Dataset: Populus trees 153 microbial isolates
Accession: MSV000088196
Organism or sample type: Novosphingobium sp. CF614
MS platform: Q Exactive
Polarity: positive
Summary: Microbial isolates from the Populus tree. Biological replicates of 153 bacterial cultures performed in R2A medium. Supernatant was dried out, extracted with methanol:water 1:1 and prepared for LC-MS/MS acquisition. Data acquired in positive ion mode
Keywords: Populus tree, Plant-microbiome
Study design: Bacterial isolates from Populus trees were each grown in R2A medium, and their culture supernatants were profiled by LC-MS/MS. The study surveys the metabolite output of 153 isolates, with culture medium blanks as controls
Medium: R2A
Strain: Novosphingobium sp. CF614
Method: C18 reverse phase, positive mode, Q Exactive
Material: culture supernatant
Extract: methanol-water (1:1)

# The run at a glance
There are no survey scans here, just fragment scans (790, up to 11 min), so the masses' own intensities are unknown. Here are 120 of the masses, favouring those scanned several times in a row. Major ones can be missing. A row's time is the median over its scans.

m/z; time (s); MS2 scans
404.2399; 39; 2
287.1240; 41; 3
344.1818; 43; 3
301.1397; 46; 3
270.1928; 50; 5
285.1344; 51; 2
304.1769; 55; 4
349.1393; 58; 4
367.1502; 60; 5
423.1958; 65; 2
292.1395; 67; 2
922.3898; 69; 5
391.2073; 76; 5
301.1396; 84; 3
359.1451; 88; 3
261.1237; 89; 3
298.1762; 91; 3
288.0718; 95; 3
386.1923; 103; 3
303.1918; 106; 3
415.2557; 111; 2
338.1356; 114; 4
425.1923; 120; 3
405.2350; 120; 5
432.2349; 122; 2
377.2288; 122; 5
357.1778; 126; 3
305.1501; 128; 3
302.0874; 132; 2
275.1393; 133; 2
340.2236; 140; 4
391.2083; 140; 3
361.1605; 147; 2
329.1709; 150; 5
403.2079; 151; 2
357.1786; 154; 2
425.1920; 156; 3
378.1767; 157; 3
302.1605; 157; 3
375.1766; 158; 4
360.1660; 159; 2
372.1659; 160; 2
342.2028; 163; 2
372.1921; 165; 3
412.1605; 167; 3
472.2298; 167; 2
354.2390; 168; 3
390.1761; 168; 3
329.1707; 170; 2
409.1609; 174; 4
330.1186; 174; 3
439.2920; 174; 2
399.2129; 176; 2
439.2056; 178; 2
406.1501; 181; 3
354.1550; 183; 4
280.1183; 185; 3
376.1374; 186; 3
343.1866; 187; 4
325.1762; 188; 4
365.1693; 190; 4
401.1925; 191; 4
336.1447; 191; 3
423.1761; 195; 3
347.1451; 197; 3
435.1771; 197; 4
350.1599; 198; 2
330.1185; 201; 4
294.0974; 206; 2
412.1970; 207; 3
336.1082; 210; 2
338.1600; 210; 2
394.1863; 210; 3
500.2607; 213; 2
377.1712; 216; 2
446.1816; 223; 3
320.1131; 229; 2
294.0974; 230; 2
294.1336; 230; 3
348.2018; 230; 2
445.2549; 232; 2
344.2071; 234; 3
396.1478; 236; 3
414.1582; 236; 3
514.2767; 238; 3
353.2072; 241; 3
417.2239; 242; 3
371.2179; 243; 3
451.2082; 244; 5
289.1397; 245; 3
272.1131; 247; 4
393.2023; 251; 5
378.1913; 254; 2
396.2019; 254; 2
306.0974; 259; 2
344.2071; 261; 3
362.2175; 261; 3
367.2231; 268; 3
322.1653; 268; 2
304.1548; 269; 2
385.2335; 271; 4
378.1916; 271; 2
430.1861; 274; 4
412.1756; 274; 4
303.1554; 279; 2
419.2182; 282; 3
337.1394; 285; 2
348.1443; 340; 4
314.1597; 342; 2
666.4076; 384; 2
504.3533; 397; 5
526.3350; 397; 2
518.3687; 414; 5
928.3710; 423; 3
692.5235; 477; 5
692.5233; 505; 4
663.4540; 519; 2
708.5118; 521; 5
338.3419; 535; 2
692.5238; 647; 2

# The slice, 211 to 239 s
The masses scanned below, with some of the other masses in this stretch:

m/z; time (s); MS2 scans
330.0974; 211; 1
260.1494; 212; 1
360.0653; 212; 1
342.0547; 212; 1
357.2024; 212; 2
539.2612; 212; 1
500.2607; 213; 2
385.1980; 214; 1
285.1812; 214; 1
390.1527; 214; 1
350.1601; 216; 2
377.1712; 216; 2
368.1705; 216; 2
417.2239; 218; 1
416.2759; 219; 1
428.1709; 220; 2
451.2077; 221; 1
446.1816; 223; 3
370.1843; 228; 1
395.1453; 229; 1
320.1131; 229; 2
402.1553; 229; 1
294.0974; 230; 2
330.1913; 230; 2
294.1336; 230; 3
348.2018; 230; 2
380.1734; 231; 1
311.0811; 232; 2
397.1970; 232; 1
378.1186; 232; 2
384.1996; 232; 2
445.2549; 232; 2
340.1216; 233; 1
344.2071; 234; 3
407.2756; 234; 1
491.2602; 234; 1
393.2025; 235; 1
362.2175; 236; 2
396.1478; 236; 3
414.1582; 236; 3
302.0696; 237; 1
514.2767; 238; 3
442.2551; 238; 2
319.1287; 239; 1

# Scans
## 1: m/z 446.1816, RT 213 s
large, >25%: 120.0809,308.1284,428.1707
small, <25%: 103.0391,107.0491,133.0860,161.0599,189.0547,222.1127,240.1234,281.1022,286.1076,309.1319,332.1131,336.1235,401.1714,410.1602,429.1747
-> Composition C23H28NO8+; not identified further. Class: Carboxylic acids and derivatives.
Annotated peaks:
  103.0391 = C4H7O3+
  107.0491 = C7H7O+
  120.0809 = C8H10N+
  133.0860 = C6H13O3+
  161.0599 = C10H9O2+
  189.0547 = C11H9O3+
  222.1127 = C12H16NO3+
  240.1234 = C12H18NO4+
  281.1022 = C14H17O6+ (C9H11NO2 lost)
  286.1076 = C16H16NO4+ (C7H12O4 lost)
  308.1284 = C19H18NO3+ (C4H10O5 lost)
  332.1131 = C17H18NO6+ (C6H10O2 lost)
  336.1235 = C20H18NO4+
  410.1602 = C23H24NO6+ (2 H2O lost)
  428.1707 = C23H26NO7+ (H2O lost)

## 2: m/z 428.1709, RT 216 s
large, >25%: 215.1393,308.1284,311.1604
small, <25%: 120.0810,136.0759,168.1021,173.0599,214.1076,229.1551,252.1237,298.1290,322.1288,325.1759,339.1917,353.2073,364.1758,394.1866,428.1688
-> Tentative composition C23H26NO7+. This scan alone may not settle the call. Some main peaks are unassigned, so the spectrum may be mixed.

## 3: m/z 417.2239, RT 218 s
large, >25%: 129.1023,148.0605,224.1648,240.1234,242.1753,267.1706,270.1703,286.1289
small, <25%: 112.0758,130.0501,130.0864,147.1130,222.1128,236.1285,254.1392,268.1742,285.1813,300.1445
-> Tentative composition C19H33N2O8+. This spectrum alone may not be enough to confirm it.
Annotated peaks:
  112.0758 = C6H10NO+
  129.1023 = C6H13N2O+
  130.0501 = C5H8NO3+
  130.0864 = C6H12NO2+
  147.1130 = C6H15N2O2+
  148.0605 = C5H10NO4+
  222.1128 = C12H16NO3+ (C7H17NO5 lost)
  224.1648 = C13H22NO2+ (C6H11NO6 lost)
  236.1285 = C13H18NO3+ (C6H15NO5 lost)
  240.1234 = C12H18NO4+ (C7H15NO4 lost)
  242.1753 = C13H24NO3+ (C6H9NO5 lost)
  254.1392 = C13H20NO4+ (C6H13NO4 lost)
  267.1706 = C14H23N2O3+ (C5H10O5 lost)
  270.1703 = C14H24NO4+ (C5H9NO4 lost)
  285.1813 = C14H25N2O4+ (C5H8O4 lost)
  286.1289 = C13H20NO6+ (C6H13NO2 lost)
  300.1445 = C14H22NO6+ (C5H11NO2 lost)

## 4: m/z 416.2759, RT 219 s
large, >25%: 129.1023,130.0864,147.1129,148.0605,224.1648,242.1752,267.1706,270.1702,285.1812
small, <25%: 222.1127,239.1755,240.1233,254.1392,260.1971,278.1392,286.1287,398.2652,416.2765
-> Ion C20H38N3O6+, likely [M+H]+ of C20H37N3O6; structure open.
Annotated peaks:
  129.1023 = C6H13N2O+
  130.0864 = C6H12NO2+
  147.1129 = C6H15N2O2+
  148.0605 = C5H10NO4+
  222.1127 = C12H16NO3+
  224.1648 = C13H22NO2+ (C7H16N2O4 lost)
  239.1755 = C13H23N2O2+ (C7H15NO4 lost)
  240.1233 = C12H18NO4+ (C8H20N2O2 lost)
  242.1752 = C13H24NO3+ (C7H14N2O3 lost)
  254.1392 = C13H20NO4+ (C7H18N2O2 lost)
  260.1971 = C12H26N3O3+ (C8H12O3 lost)
  267.1706 = C14H23N2O3+ (C6H15NO3 lost)
  270.1702 = C14H24NO4+ (C6H14N2O2 lost)
  285.1812 = C14H25N2O4+ (C6H13NO2 lost)
  286.1287 = C13H20NO6+ (C7H18N2 lost)
  398.2652 = C20H36N3O5+ (H2O lost)
  416.2765 = precursor

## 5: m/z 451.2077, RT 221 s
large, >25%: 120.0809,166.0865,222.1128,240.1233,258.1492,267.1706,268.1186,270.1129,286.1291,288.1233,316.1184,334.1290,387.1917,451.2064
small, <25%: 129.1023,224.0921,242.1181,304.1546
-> Ion C22H31N2O8+, likely [M+H]+ of C22H30N2O8; structure open.
Annotated peaks:
  120.0809 = C8H10N+
  129.1023 = C6H13N2O+
  166.0865 = C9H12NO2+
  222.1128 = C12H16NO3+
  224.0921 = C11H14NO4+
  240.1233 = C12H18NO4+
  242.1181 = C15H16NO2+
  258.1492 = C16H20NO2+ (C6H11NO6 lost)
  267.1706 = C14H23N2O3+ (C8H8O5 lost)
  268.1186 = C13H18NO5+ (C9H13NO3 lost)
  270.1129 = C16H16NO3+ (C6H15NO5 lost)
  286.1291 = C13H20NO6+ (C9H11NO2 lost)
  288.1233 = C16H18NO4+ (C6H13NO4 lost)
  304.1546 = C17H22NO4+ (C5H9NO4 lost)
  316.1184 = C17H18NO5+ (C5H13NO3 lost)
  334.1290 = C17H20NO6+ (C5H11NO2 lost)
  387.1917 = C21H27N2O5+ (CH2O2 + H2O lost)
  451.2064 = precursor

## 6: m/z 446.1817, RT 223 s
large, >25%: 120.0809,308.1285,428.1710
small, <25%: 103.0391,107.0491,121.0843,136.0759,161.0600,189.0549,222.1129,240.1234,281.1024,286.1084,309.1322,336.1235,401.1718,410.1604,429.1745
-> Composition C23H28NO8+; not identified further. Class: Carboxylic acids and derivatives.
Annotated peaks:
  103.0391 = C4H7O3+
  107.0491 = C7H7O+
  120.0809 = C8H10N+
  136.0759 = C8H10NO+
  161.0600 = C10H9O2+
  189.0549 = C11H9O3+
  222.1129 = C12H16NO3+
  240.1234 = C12H18NO4+
  281.1024 = C14H17O6+ (C9H11NO2 lost)
  308.1285 = C19H18NO3+ (C4H10O5 lost)
  336.1235 = C20H18NO4+
  410.1604 = C23H24NO6+ (2 H2O lost)
  428.1710 = C23H26NO7+ (H2O lost)

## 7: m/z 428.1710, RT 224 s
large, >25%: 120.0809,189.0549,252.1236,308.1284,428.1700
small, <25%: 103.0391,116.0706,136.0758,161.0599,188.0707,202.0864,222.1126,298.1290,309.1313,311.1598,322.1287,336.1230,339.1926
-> Tentative composition C23H26NO7+.
Annotated peaks:
  103.0391 = C4H7O3+
  116.0706 = C5H10NO2+
  120.0809 = C8H10N+
  136.0758 = C8H10NO+
  161.0599 = C10H9O2+
  188.0707 = C11H10NO2+
  189.0549 = C11H9O3+
  202.0864 = C12H12NO2+
  222.1126 = C12H16NO3+
  252.1236 = C13H18NO4+ (C10H8O3 lost)
  298.1290 = C14H20NO6+ (C9H6O lost)
  308.1284 = C19H18NO3+ (C4H8O4 lost)
  322.1287 = C16H20NO6+ (C7H6O lost)
  336.1230 = C20H18NO4+ (C3H8O3 lost)
  428.1700 = precursor

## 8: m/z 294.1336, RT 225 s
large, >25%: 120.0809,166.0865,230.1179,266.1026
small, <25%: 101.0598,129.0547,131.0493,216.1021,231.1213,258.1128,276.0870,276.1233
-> Ion C15H20NO5+, likely [M+H]+ of C15H19NO5; structure open. Class: Carboxylic acids and derivatives.
Annotated peaks:
  120.0809 = C8H10N+ (C7H10O5 lost)
  129.0547 = C6H9O3+ (C9H11NO2 lost)
  166.0865 = C9H12NO2+ (C6H8O3 lost)
  230.1179 = C14H16NO2+ (CH2O2 + H2O lost)
  258.1128 = C15H16NO3+ (2 H2O lost)
  266.1026 = C13H16NO5+ (C2H4 lost)
  276.1233 = C15H18NO4+ (H2O lost)

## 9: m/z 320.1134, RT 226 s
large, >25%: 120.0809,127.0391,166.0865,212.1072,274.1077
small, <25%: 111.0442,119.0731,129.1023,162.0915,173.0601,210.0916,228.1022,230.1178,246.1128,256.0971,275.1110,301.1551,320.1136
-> Ion C16H18NO6+, likely [M+H]+ of C16H17NO6; structure open. Class: Carboxylic acids and derivatives.
Annotated peaks:
  111.0442 = C6H7O2+
  119.0731 = C8H9N+•
  120.0809 = C8H10N+
  127.0391 = C6H7O3+ (C10H11NO3 lost)
  162.0915 = C10H12NO+ (C6H6O5 lost)
  166.0865 = C9H12NO2+ (C7H6O4 lost)
  173.0601 = C11H9O2+ (C5H9NO4 lost)
  210.0916 = C14H12NO+ (C2H6O5 lost)
  212.1072 = C14H14NO+ (C2H4O5 lost)
  228.1022 = C14H14NO2+ (C2H4O4 lost)
  230.1178 = C14H16NO2+ (C2H2O4 lost)
  246.1128 = C14H16NO3+ (C2H2O3 lost)
  256.0971 = C15H14NO3+ (CH2O2 + H2O lost)
  274.1077 = C15H16NO4+ (CH2O2 lost)
  320.1136 = precursor

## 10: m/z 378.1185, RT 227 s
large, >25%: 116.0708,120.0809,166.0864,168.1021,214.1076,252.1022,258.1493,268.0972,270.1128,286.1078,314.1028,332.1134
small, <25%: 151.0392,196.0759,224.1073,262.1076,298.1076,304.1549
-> Composition C18H20NO8+; not identified further. Class: Carboxylic acids and derivatives.
Annotated peaks:
  116.0708 = C5H10NO2+
  120.0809 = C8H10N+
  151.0392 = C8H7O3+
  166.0864 = C9H12NO2+
  168.1021 = C9H14NO2+
  196.0759 = C13H10NO+ (C5H10O7 lost)
  214.1076 = C10H16NO4+ (C8H4O4 lost)
  224.1073 = C15H14NO+ (C3H6O7 lost)
  252.1022 = C16H14NO2+ (C2H6O6 lost)
  262.1076 = C14H16NO4+ (C4H4O4 lost)
  268.0972 = C16H14NO3+ (C2H6O5 lost)
  270.1128 = C16H16NO3+ (C2H4O5 lost)
  286.1078 = C16H16NO4+ (C2H4O4 lost)
  298.1076 = C17H16NO4+ (CH4O4 lost)
  314.1028 = C17H16NO5+ (CH2O2 + H2O lost)
  332.1134 = C17H18NO6+ (CH2O2 lost)

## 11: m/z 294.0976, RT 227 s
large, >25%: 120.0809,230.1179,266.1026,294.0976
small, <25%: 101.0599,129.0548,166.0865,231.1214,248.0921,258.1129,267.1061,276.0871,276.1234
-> Tentative composition C14H16NO6+.
Annotated peaks:
  120.0809 = C8H10N+ (C6H6O6 lost)
  129.0548 = C6H9O3+ (C8H7NO3 lost)
  166.0865 = C9H12NO2+ (C5H4O4 lost)
  266.1026 = C13H16NO5+ (CO lost)
  276.0871 = C14H14NO5+ (H2O lost)
  294.0976 = precursor

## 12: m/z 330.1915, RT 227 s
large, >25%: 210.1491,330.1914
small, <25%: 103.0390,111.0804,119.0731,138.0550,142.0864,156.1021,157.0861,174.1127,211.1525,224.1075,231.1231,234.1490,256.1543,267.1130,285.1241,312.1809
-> Composition C16H28NO6+; not identified further. Class: Carboxylic acids and derivatives.
Annotated peaks:
  103.0390 = C4H7O3+
  111.0804 = C7H11O+
  138.0550 = C7H8NO2+ (C9H20O4 lost)
  142.0864 = C7H12NO2+ (C9H16O4 lost)
  156.1021 = C8H14NO2+ (C8H14O4 lost)
  157.0861 = C8H13O3+ (C8H15NO3 lost)
  174.1127 = C8H16NO3+ (C8H12O3 lost)
  210.1491 = C12H20NO2+ (C4H8O4 lost)
  231.1231 = C11H19O5+ (C5H9NO lost)
  234.1490 = C14H20NO2+
  256.1543 = C13H22NO4+ (C3H6O2 lost)
  312.1809 = C16H26NO5+ (H2O lost)
  330.1914 = precursor

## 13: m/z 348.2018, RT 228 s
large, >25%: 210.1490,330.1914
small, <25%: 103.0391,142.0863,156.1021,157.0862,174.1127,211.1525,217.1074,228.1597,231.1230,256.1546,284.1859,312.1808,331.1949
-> Ion C16H30NO7+, likely [M+H]+ of C16H29NO7; structure open. Class: Carboxylic acids and derivatives.
Annotated peaks:
  103.0391 = C4H7O3+
  156.1021 = C8H14NO2+ (C8H16O5 lost)
  157.0862 = C8H13O3+ (C8H17NO4 lost)
  174.1127 = C8H16NO3+ (C8H14O4 lost)
  210.1490 = C12H20NO2+ (C4H10O5 lost)
  217.1074 = C10H17O5+ (C6H13NO2 lost)
  228.1597 = C12H22NO3+ (C4H8O4 lost)
  231.1230 = C11H19O5+ (C5H11NO2 lost)
  256.1546 = C13H22NO4+ (C3H8O3 lost)
  312.1808 = C16H26NO5+ (2 H2O lost)
  330.1914 = C16H28NO6+ (H2O lost)

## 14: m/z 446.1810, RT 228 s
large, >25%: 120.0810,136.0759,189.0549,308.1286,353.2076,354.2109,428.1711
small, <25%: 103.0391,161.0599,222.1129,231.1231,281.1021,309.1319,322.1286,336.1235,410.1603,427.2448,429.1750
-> Ion C23H28NO8+, likely [M+H]+ of C23H27NO8; structure open. Class: Carboxylic acids and derivatives.
Annotated peaks:
  103.0391 = C4H7O3+
  120.0810 = C8H10N+
  136.0759 = C8H10NO+
  161.0599 = C10H9O2+
  189.0549 = C11H9O3+
  222.1129 = C12H16NO3+
  231.1231 = C11H19O5+
  281.1021 = C14H17O6+ (C9H11NO2 lost)
  308.1286 = C19H18NO3+ (C4H10O5 lost)
  322.1286 = C16H20NO6+ (C7H8O2 lost)
  336.1235 = C20H18NO4+
  410.1603 = C23H24NO6+ (2 H2O lost)
  428.1711 = C23H26NO7+ (H2O lost)

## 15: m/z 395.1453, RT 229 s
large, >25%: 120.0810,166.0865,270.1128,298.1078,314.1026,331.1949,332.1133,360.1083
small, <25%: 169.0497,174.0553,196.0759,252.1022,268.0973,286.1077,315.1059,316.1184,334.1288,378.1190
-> Ion C18H23N2O8+, likely [M+NH4]+ of C18H19NO8; structure open. Class: Carboxylic acids and derivatives.
Annotated peaks:
  120.0810 = C8H10N+
  166.0865 = C9H12NO2+
  169.0497 = C8H9O4+
  174.0553 = C10H8NO2+
  196.0759 = C13H10NO+ (C5H13NO7 lost)
  252.1022 = C16H14NO2+
  268.0973 = C16H14NO3+
  270.1128 = C16H16NO3+ (C2H7NO5 lost)
  286.1077 = C16H16NO4+ (C2H7NO4 lost)
  298.1078 = C17H16NO4+
  314.1026 = C17H16NO5+
  316.1184 = C17H18NO5+ (CH5NO3 lost)
  332.1133 = C17H18NO6+ (CH5NO2 lost)
  334.1288 = C17H20NO6+ (CH3NO2 lost)
  360.1083 = C18H18NO7+ (H2O + NH3 lost)
  378.1190 = C18H20NO8+ (NH3 lost)

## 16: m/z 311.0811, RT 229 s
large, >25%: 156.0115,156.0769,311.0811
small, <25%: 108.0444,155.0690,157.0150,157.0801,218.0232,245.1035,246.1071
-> Level 2: Sulfadimethoxine | C12H14N4O4S | [M+H]+ | n1c(NS(=O)(=O)c2ccc(N)cc2)cc(OC)nc1OC No standard was run, so an isomer is possible. Compound class: Benzene and substituted derivatives.
Annotated peaks:
  108.0444 = C6H6NO+
  156.0115 = C6H6NO2S+ from *S(=O)(=O)c1ccc(N)cc1
  156.0769 = C6H10N3O2+ from *Nc1cc(OC)nc(OC)n1
  218.0232 = C6H8N3O4S+ from *S(=O)(=O)Nc1cc(OC)nc(OC)n1
  245.1035 = C12H13N4O2+ (H2O2S lost)
  311.0811 = precursor

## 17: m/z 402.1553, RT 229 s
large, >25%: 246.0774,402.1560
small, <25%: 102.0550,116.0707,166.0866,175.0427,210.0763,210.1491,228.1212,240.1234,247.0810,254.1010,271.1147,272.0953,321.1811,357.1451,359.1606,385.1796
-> Ion C16H29NNaO7S+, likely [M+Na]+ of C16H29NO7S; structure open. Another ion of the same compound would help confirm this.
Annotated peaks:
  102.0550 = C4H8NO2+
  116.0707 = C5H10NO2+
  166.0866 = C9H12NO2+
  175.0427 = C7H11O3S+
  210.0763 = C10H12NO4+
  228.1212 = C9H19NNaO4+ (C7H10O3S lost)
  240.1234 = C12H18NO4+
  246.0774 = C8H17NNaO4S+ (C8H12O3 lost)
  272.0953 = C12H18NO4S+
  402.1560 = precursor

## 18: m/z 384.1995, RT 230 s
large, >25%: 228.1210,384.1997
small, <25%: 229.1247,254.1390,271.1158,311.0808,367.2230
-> Ion C17H31NNaO7+, likely [M+Na]+ of C17H31NO7; structure open. Class: Carboxylic acids and derivatives. Another ion of the same compound would help confirm this.
Annotated peaks:
  228.1210 = C9H19NNaO4+ (C8H12O3 lost)
  254.1390 = C13H20NO4+
  384.1997 = precursor

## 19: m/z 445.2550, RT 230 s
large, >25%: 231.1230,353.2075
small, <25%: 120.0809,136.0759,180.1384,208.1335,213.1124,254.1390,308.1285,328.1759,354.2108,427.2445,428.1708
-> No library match. Formula candidates: C21H37N2O8+, score 0.79. Top candidate: [M+H]+ of C21H36N2O8. Under C21H37N2O8+: assigned product ions: 427.2445 C21H35N2O7+, 353.2075 C18H29N2O5+, 328.1759 C16H26NO6+, 254.1390 C13H20NO4+, 231.1230 C11H19O5+, 213.1124 C11H17O4+, 208.1335 C12H18NO2+, 180.1384 C11H18NO+, 136.0759 C8H10NO+, 120.0809 C8H10N+. Losses from the precursor: H2O to 427.2445.

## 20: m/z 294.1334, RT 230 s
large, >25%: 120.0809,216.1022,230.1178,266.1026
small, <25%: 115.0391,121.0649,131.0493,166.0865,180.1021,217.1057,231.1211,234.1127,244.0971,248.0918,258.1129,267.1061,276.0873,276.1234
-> Ion C15H20NO5+, likely [M+H]+ of C15H19NO5; structure open. Class: Carboxylic acids and derivatives.
Annotated peaks:
  115.0391 = C5H7O3+ (C10H13NO2 lost)
  120.0809 = C8H10N+ (C7H10O5 lost)
  131.0493 = C9H7O+ (C6H13NO4 lost)
  166.0865 = C9H12NO2+ (C6H8O3 lost)
  180.1021 = C10H14NO2+ (C5H6O3 lost)
  216.1022 = C13H14NO2+ (C2H6O3 lost)
  230.1178 = C14H16NO2+ (CH2O2 + H2O lost)
  234.1127 = C13H16NO3+ (C2H4O2 lost)
  244.0971 = C14H14NO3+
  248.0918 = C13H14NO4+ (C2H6O lost)
  258.1129 = C15H16NO3+ (2 H2O lost)
  266.1026 = C13H16NO5+ (C2H4 lost)
  276.1234 = C15H18NO4+ (H2O lost)

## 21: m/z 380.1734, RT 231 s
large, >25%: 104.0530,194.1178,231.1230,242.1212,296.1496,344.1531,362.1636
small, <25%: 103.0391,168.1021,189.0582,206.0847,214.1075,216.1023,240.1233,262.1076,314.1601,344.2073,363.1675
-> Appears at about the same time as scan 17, and together they fit one molecule, C16H29NO7S, as [M+Na]+ there and [M+H]+ here. That would make the ion C16H30NO7S+.
Annotated peaks:
  103.0391 = C4H7O3+
  104.0530 = C4H10NS+
  168.1021 = C9H14NO2+
  189.0582 = C8H13O3S+ (C8H17NO4 lost)
  194.1178 = C11H16NO2+
  206.0847 = C8H16NO3S+ (C8H14O4 lost)
  214.1075 = C10H16NO4+ (C6H14O3S lost)
  216.1023 = C13H14NO2+
  231.1230 = C11H19O5+ (C5H11NO2S lost)
  240.1233 = C12H18NO4+
  242.1212 = C12H20NO2S+ (C4H10O5 lost)
  262.1076 = C14H16NO4+
  296.1496 = C15H22NO5+
  314.1601 = C15H24NO6+
  344.1531 = C16H26NO5S+ (2 H2O lost)
  362.1636 = C16H28NO6S+ (H2O lost)

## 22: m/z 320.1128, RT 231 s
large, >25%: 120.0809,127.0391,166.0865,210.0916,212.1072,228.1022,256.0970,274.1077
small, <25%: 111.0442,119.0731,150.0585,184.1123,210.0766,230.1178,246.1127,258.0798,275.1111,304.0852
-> Composition C16H18NO6+; not identified further. Class: Carboxylic acids and derivatives.
Annotated peaks:
  111.0442 = C6H7O2+
  120.0809 = C8H10N+
  127.0391 = C6H7O3+ (C10H11NO3 lost)
  166.0865 = C9H12NO2+ (C7H6O4 lost)
  184.1123 = C13H14N+ (C3H4O6 lost)
  210.0766 = C10H12NO4+ (C6H6O2 lost)
  210.0916 = C14H12NO+ (C2H6O5 lost)
  212.1072 = C14H14NO+ (C2H4O5 lost)
  228.1022 = C14H14NO2+ (C2H4O4 lost)
  230.1178 = C14H16NO2+ (C2H2O4 lost)
  246.1127 = C14H16NO3+ (C2H2O3 lost)
  256.0970 = C15H14NO3+ (CH2O2 + H2O lost)
  274.1077 = C15H16NO4+ (CH2O2 lost)

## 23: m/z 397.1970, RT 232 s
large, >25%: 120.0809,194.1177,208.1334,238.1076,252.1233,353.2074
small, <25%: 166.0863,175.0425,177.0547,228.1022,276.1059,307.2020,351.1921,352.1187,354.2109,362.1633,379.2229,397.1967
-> Ion C19H29N2O7+, likely [M+H]+ of C19H28N2O7; structure open. Class: Carboxylic acids and derivatives.
Annotated peaks:
  120.0809 = C8H10N+
  166.0863 = C9H12NO2+
  177.0547 = C10H9O3+
  194.1177 = C11H16NO2+
  208.1334 = C12H18NO2+ (C7H11NO5 lost)
  238.1076 = C12H16NO4+ (C7H13NO3 lost)
  252.1233 = C13H18NO4+ (C6H11NO3 lost)
  307.2020 = C17H27N2O3+ (C2H2O4 lost)
  351.1921 = C18H27N2O5+ (CH2O2 lost)
  353.2074 = C18H29N2O5+ (CO2 lost)
  397.1967 = precursor

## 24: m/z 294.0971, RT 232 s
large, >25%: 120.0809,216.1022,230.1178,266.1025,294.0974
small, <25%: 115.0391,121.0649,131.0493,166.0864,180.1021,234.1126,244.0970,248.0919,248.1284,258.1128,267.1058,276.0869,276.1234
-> Ion C14H16NO6+, likely [M+H]+ of C14H15NO6; structure open.
Annotated peaks:
  115.0391 = C5H7O3+ (C9H9NO3 lost)
  120.0809 = C8H10N+ (C6H6O6 lost)
  121.0649 = C8H9O+ (C6H7NO5 lost)
  131.0493 = C9H7O+ (C5H9NO5 lost)
  166.0864 = C9H12NO2+ (C5H4O4 lost)
  180.1021 = C10H14NO2+ (C4H2O4 lost)
  216.1022 = C13H14NO2+ (CH2O4 lost)
  266.1025 = C13H16NO5+ (CO lost)
  276.0869 = C14H14NO5+ (H2O lost)
  294.0974 = precursor

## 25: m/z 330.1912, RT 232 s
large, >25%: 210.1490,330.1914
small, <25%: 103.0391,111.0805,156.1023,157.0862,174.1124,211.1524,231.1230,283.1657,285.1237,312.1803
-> Elutes with scan 13, and together they fit one molecule, C16H29NO7, as [M+H]+ there and [M+H-H2O]+ here. That would make the ion C16H28NO6+.
Annotated peaks:
  103.0391 = C4H7O3+
  156.1023 = C8H14NO2+ (C8H14O4 lost)
  157.0862 = C8H13O3+ (C8H15NO3 lost)
  174.1124 = C8H16NO3+ (C8H12O3 lost)
  210.1490 = C12H20NO2+ (C4H8O4 lost)
  231.1230 = C11H19O5+ (C5H9NO lost)
  312.1803 = C16H26NO5+ (H2O lost)
  330.1914 = precursor

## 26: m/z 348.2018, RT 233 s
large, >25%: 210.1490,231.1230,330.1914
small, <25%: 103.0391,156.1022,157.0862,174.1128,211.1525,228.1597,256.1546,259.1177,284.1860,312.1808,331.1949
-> Ion C16H30NO7+, likely [M+H]+ of C16H29NO7; structure open. Class: Carboxylic acids and derivatives.
Annotated peaks:
  103.0391 = C4H7O3+
  157.0862 = C8H13O3+ (C8H17NO4 lost)
  174.1128 = C8H16NO3+ (C8H14O4 lost)
  210.1490 = C12H20NO2+ (C4H10O5 lost)
  228.1597 = C12H22NO3+ (C4H8O4 lost)
  231.1230 = C11H19O5+ (C5H11NO2 lost)
  256.1546 = C13H22NO4+ (C3H8O3 lost)
  284.1860 = C15H26NO4+ (CH2O2 + H2O lost)
  312.1808 = C16H26NO5+ (2 H2O lost)
  330.1914 = C16H28NO6+ (H2O lost)

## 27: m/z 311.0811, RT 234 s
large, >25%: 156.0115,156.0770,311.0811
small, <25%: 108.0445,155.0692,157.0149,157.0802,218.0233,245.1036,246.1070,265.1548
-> Level 2: Sulfadimethoxine | C12H14N4O4S | [M+H]+ | COc1cc(NS(=O)(=O)c2ccc(N)cc2)nc(OC)n1 Regioisomers cannot be ruled out by MS2. Compound class: Benzenoids > Benzene and substituted derivatives.
Annotated peaks:
  108.0445 = C6H6NO+
  156.0115 = C6H6NO2S+ from *S(=O)(=O)c1ccc(N)cc1
  156.0770 = C6H10N3O2+ from *Nc1cc(OC)nc(OC)n1
  218.0233 = C6H8N3O4S+ from *S(=O)(=O)Nc1cc(OC)nc(OC)n1
  245.1036 = C12H13N4O2+ (H2O2S lost)
  311.0811 = precursor

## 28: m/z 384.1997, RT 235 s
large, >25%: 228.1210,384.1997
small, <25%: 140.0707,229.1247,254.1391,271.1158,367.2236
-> Ion C17H31NNaO7+, likely [M+Na]+ of C17H31NO7; structure open. Class: Carboxylic acids and derivatives. Another ion of the same compound would help confirm this.
Annotated peaks:
  140.0707 = C7H10NO2+
  228.1210 = C9H19NNaO4+ (C8H12O3 lost)
  254.1391 = C13H20NO4+
  271.1158 = C11H20NaO6+ (C6H11NO lost)
  384.1997 = precursor

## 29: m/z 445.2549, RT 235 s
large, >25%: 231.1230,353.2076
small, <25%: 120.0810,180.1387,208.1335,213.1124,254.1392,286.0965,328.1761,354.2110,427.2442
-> Level 4: C21H36N2O8 | [M+H]+.
Annotated peaks:
  120.0810 = C8H10N+
  180.1387 = C11H18NO+
  208.1335 = C12H18NO2+
  213.1124 = C11H17O4+
  231.1230 = C11H19O5+
  254.1392 = C13H20NO4+ (C8H17NO4 lost)
  328.1761 = C16H26NO6+ (C5H11NO2 lost)
  353.2076 = C18H29N2O5+ (C3H8O3 lost)
  427.2442 = C21H35N2O7+ (H2O lost)

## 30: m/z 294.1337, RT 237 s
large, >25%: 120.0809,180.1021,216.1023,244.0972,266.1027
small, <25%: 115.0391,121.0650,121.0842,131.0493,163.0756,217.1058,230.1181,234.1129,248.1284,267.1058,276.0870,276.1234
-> Ion C15H20NO5+, likely [M+H]+ of C15H19NO5; structure open. Class: Carboxylic acids and derivatives.
Candidates for C15H19NO5 [M+H]+, with the chance of each:
  COC(=O)C(Cc1ccccc1)NC(=O)CC(C)C(=O)O (0.06)
  COC(=O)C(Cc1ccccc1)NC(=O)CCCC(=O)O (0.05)
  COC(=O)C(Cc1ccccc1)NC(=O)C(C)CC(=O)O (0.05)
  not listed (0.84)
Annotated peaks:
  115.0391 = C5H7O3+ (C10H13NO2 lost)
  120.0809 = C8H10N+ (C7H10O5 lost)
  121.0650 = C8H9O+ (C7H11NO4 lost)
  131.0493 = C9H7O+ (C6H13NO4 lost)
  163.0756 = C10H11O2+ (C5H9NO3 lost)
  180.1021 = C10H14NO2+ (C5H6O3 lost)
  216.1023 = C13H14NO2+ (C2H6O3 lost)
  234.1129 = C13H16NO3+ (C2H4O2 lost)
  244.0972 = C14H14NO3+
  248.1284 = C14H18NO3+ (CH2O2 lost)
  266.1027 = C13H16NO5+ (C2H4 lost)
  276.1234 = C15H18NO4+ (H2O lost)

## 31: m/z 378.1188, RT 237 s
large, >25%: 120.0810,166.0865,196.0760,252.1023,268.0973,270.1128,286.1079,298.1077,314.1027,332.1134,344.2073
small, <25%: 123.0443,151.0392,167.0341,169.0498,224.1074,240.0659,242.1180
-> Elutes with scan 15, and together they fit one molecule, C18H19NO8, as [M+NH4]+ there and [M+H]+ here. The ion is then C18H20NO8+.
Annotated peaks:
  120.0810 = C8H10N+
  123.0443 = C7H7O2+
  151.0392 = C8H7O3+
  166.0865 = C9H12NO2+
  167.0341 = C8H7O4+
  169.0498 = C8H9O4+
  196.0760 = C13H10NO+ (C5H10O7 lost)
  224.1074 = C15H14NO+ (C3H6O7 lost)
  240.0659 = C14H10NO3+ (C4H10O5 lost)
  242.1180 = C15H16NO2+ (C3H4O6 lost)
  252.1023 = C16H14NO2+ (C2H6O6 lost)
  268.0973 = C16H14NO3+ (C2H6O5 lost)
  270.1128 = C16H16NO3+ (C2H4O5 lost)
  286.1079 = C16H16NO4+ (C2H4O4 lost)
  298.1077 = C17H16NO4+ (CH4O4 lost)
  314.1027 = C17H16NO5+ (CH2O2 + H2O lost)
  332.1134 = C17H18NO6+ (CH2O2 lost)

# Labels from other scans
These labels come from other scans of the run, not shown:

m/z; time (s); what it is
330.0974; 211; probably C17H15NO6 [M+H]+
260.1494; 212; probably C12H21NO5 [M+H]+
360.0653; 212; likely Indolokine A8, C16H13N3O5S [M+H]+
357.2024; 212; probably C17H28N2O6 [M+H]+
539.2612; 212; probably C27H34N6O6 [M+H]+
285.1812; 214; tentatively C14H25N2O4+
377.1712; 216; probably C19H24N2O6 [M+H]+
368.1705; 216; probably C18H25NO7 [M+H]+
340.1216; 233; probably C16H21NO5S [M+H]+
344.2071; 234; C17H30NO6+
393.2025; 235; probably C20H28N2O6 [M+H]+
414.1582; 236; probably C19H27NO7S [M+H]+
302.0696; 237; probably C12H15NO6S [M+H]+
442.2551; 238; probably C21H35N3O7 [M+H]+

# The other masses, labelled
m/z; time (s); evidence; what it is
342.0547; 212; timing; probably [M+H-H2O]+ of the molecule that gives 360.0653 (likely Indolokine A8)
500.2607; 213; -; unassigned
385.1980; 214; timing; probably [M+NH4]+ of the molecule that gives 368.1705 (C18H25NO7)
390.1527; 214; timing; probably [M+Na]+ of the molecule that gives 368.1705 (C18H25NO7)
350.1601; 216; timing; probably [M+H-H2O]+ of the molecule that gives 368.1705 (C18H25NO7)
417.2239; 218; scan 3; tentatively C19H33N2O8+
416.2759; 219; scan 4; probably C20H37N3O6 [M+H]+
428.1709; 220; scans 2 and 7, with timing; probably [M+H-H2O]+ of the molecule that gives 446.1816 (C23H27NO8)
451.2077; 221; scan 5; probably C22H30N2O8 [M+H]+
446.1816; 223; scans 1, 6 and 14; probably C23H27NO8 [M+H]+
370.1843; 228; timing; probably [M+Na]+ of the molecule that gives 348.2018 (C16H29NO7)
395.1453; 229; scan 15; probably C18H19NO8 [M+NH4]+
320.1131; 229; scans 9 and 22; probably C16H17NO6 [M+H]+
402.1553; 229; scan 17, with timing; probably [M+Na]+ of the molecule that gives 380.1734 (C16H29NO7S)
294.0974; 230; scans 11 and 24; probably C14H15NO6 [M+H]+
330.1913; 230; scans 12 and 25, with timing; probably [M+H-H2O]+ of the molecule that gives 348.2018 (C16H29NO7)
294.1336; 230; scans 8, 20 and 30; probably C15H19NO5 [M+H]+
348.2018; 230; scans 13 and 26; probably C16H29NO7 [M+H]+
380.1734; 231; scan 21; probably C16H29NO7S [M+H]+
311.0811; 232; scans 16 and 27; putatively Sulfadimethoxine, C12H14N4O4S [M+H]+, often an added standard
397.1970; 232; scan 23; probably C19H28N2O7 [M+H]+
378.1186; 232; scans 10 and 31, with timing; probably [M+H]+ of the molecule that gives 395.1453 (C18H19NO8)
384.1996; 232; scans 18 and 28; probably C17H31NO7 [M+Na]+
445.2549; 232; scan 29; probably C21H36N2O8 [M+H]+
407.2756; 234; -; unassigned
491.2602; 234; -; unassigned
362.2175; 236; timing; probably [M+H]+ of the molecule that gives 384.1996 (C17H31NO7)
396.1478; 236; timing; probably [M+H-H2O]+ of the molecule that gives 414.1582 (C19H27NO7S)
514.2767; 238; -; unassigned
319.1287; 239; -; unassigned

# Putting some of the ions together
- At 212 s, 2 masses probably come from one molecule, likely Indolokine A8 (C16H13N3O5S): 360.0653 [M+H]+ and 342.0547 [M+H-H2O]+.
- At 216 s, 4 masses probably come from one molecule, C18H25NO7: 368.1705 [M+H]+, 390.1527 [M+Na]+, 385.1980 [M+NH4]+ and 350.1601 [M+H-H2O]+.
- At 223 s, 2 masses probably come from one molecule, C23H27NO8: 446.1816 [M+H]+ and 428.1709 [M+H-H2O]+.
- At 229 s, 2 masses probably come from one molecule, C18H19NO8: 395.1453 [M+NH4]+ and 378.1186 [M+H]+.
- At 230 s, 3 masses probably come from one molecule, C16H29NO7: 348.2018 [M+H]+, 370.1843 [M+Na]+ and 330.1913 [M+H-H2O]+.
- At 231 s, 2 masses probably come from one molecule, C16H29NO7S: 380.1734 [M+H]+ and 402.1553 [M+Na]+.
- At 232 s, 2 masses probably come from one molecule, C17H31NO7: 384.1996 [M+Na]+ and 362.2175 [M+H]+.
- At 236 s, 2 masses probably come from one molecule, C19H27NO7S: 414.1582 [M+H]+ and 396.1478 [M+H-H2O]+.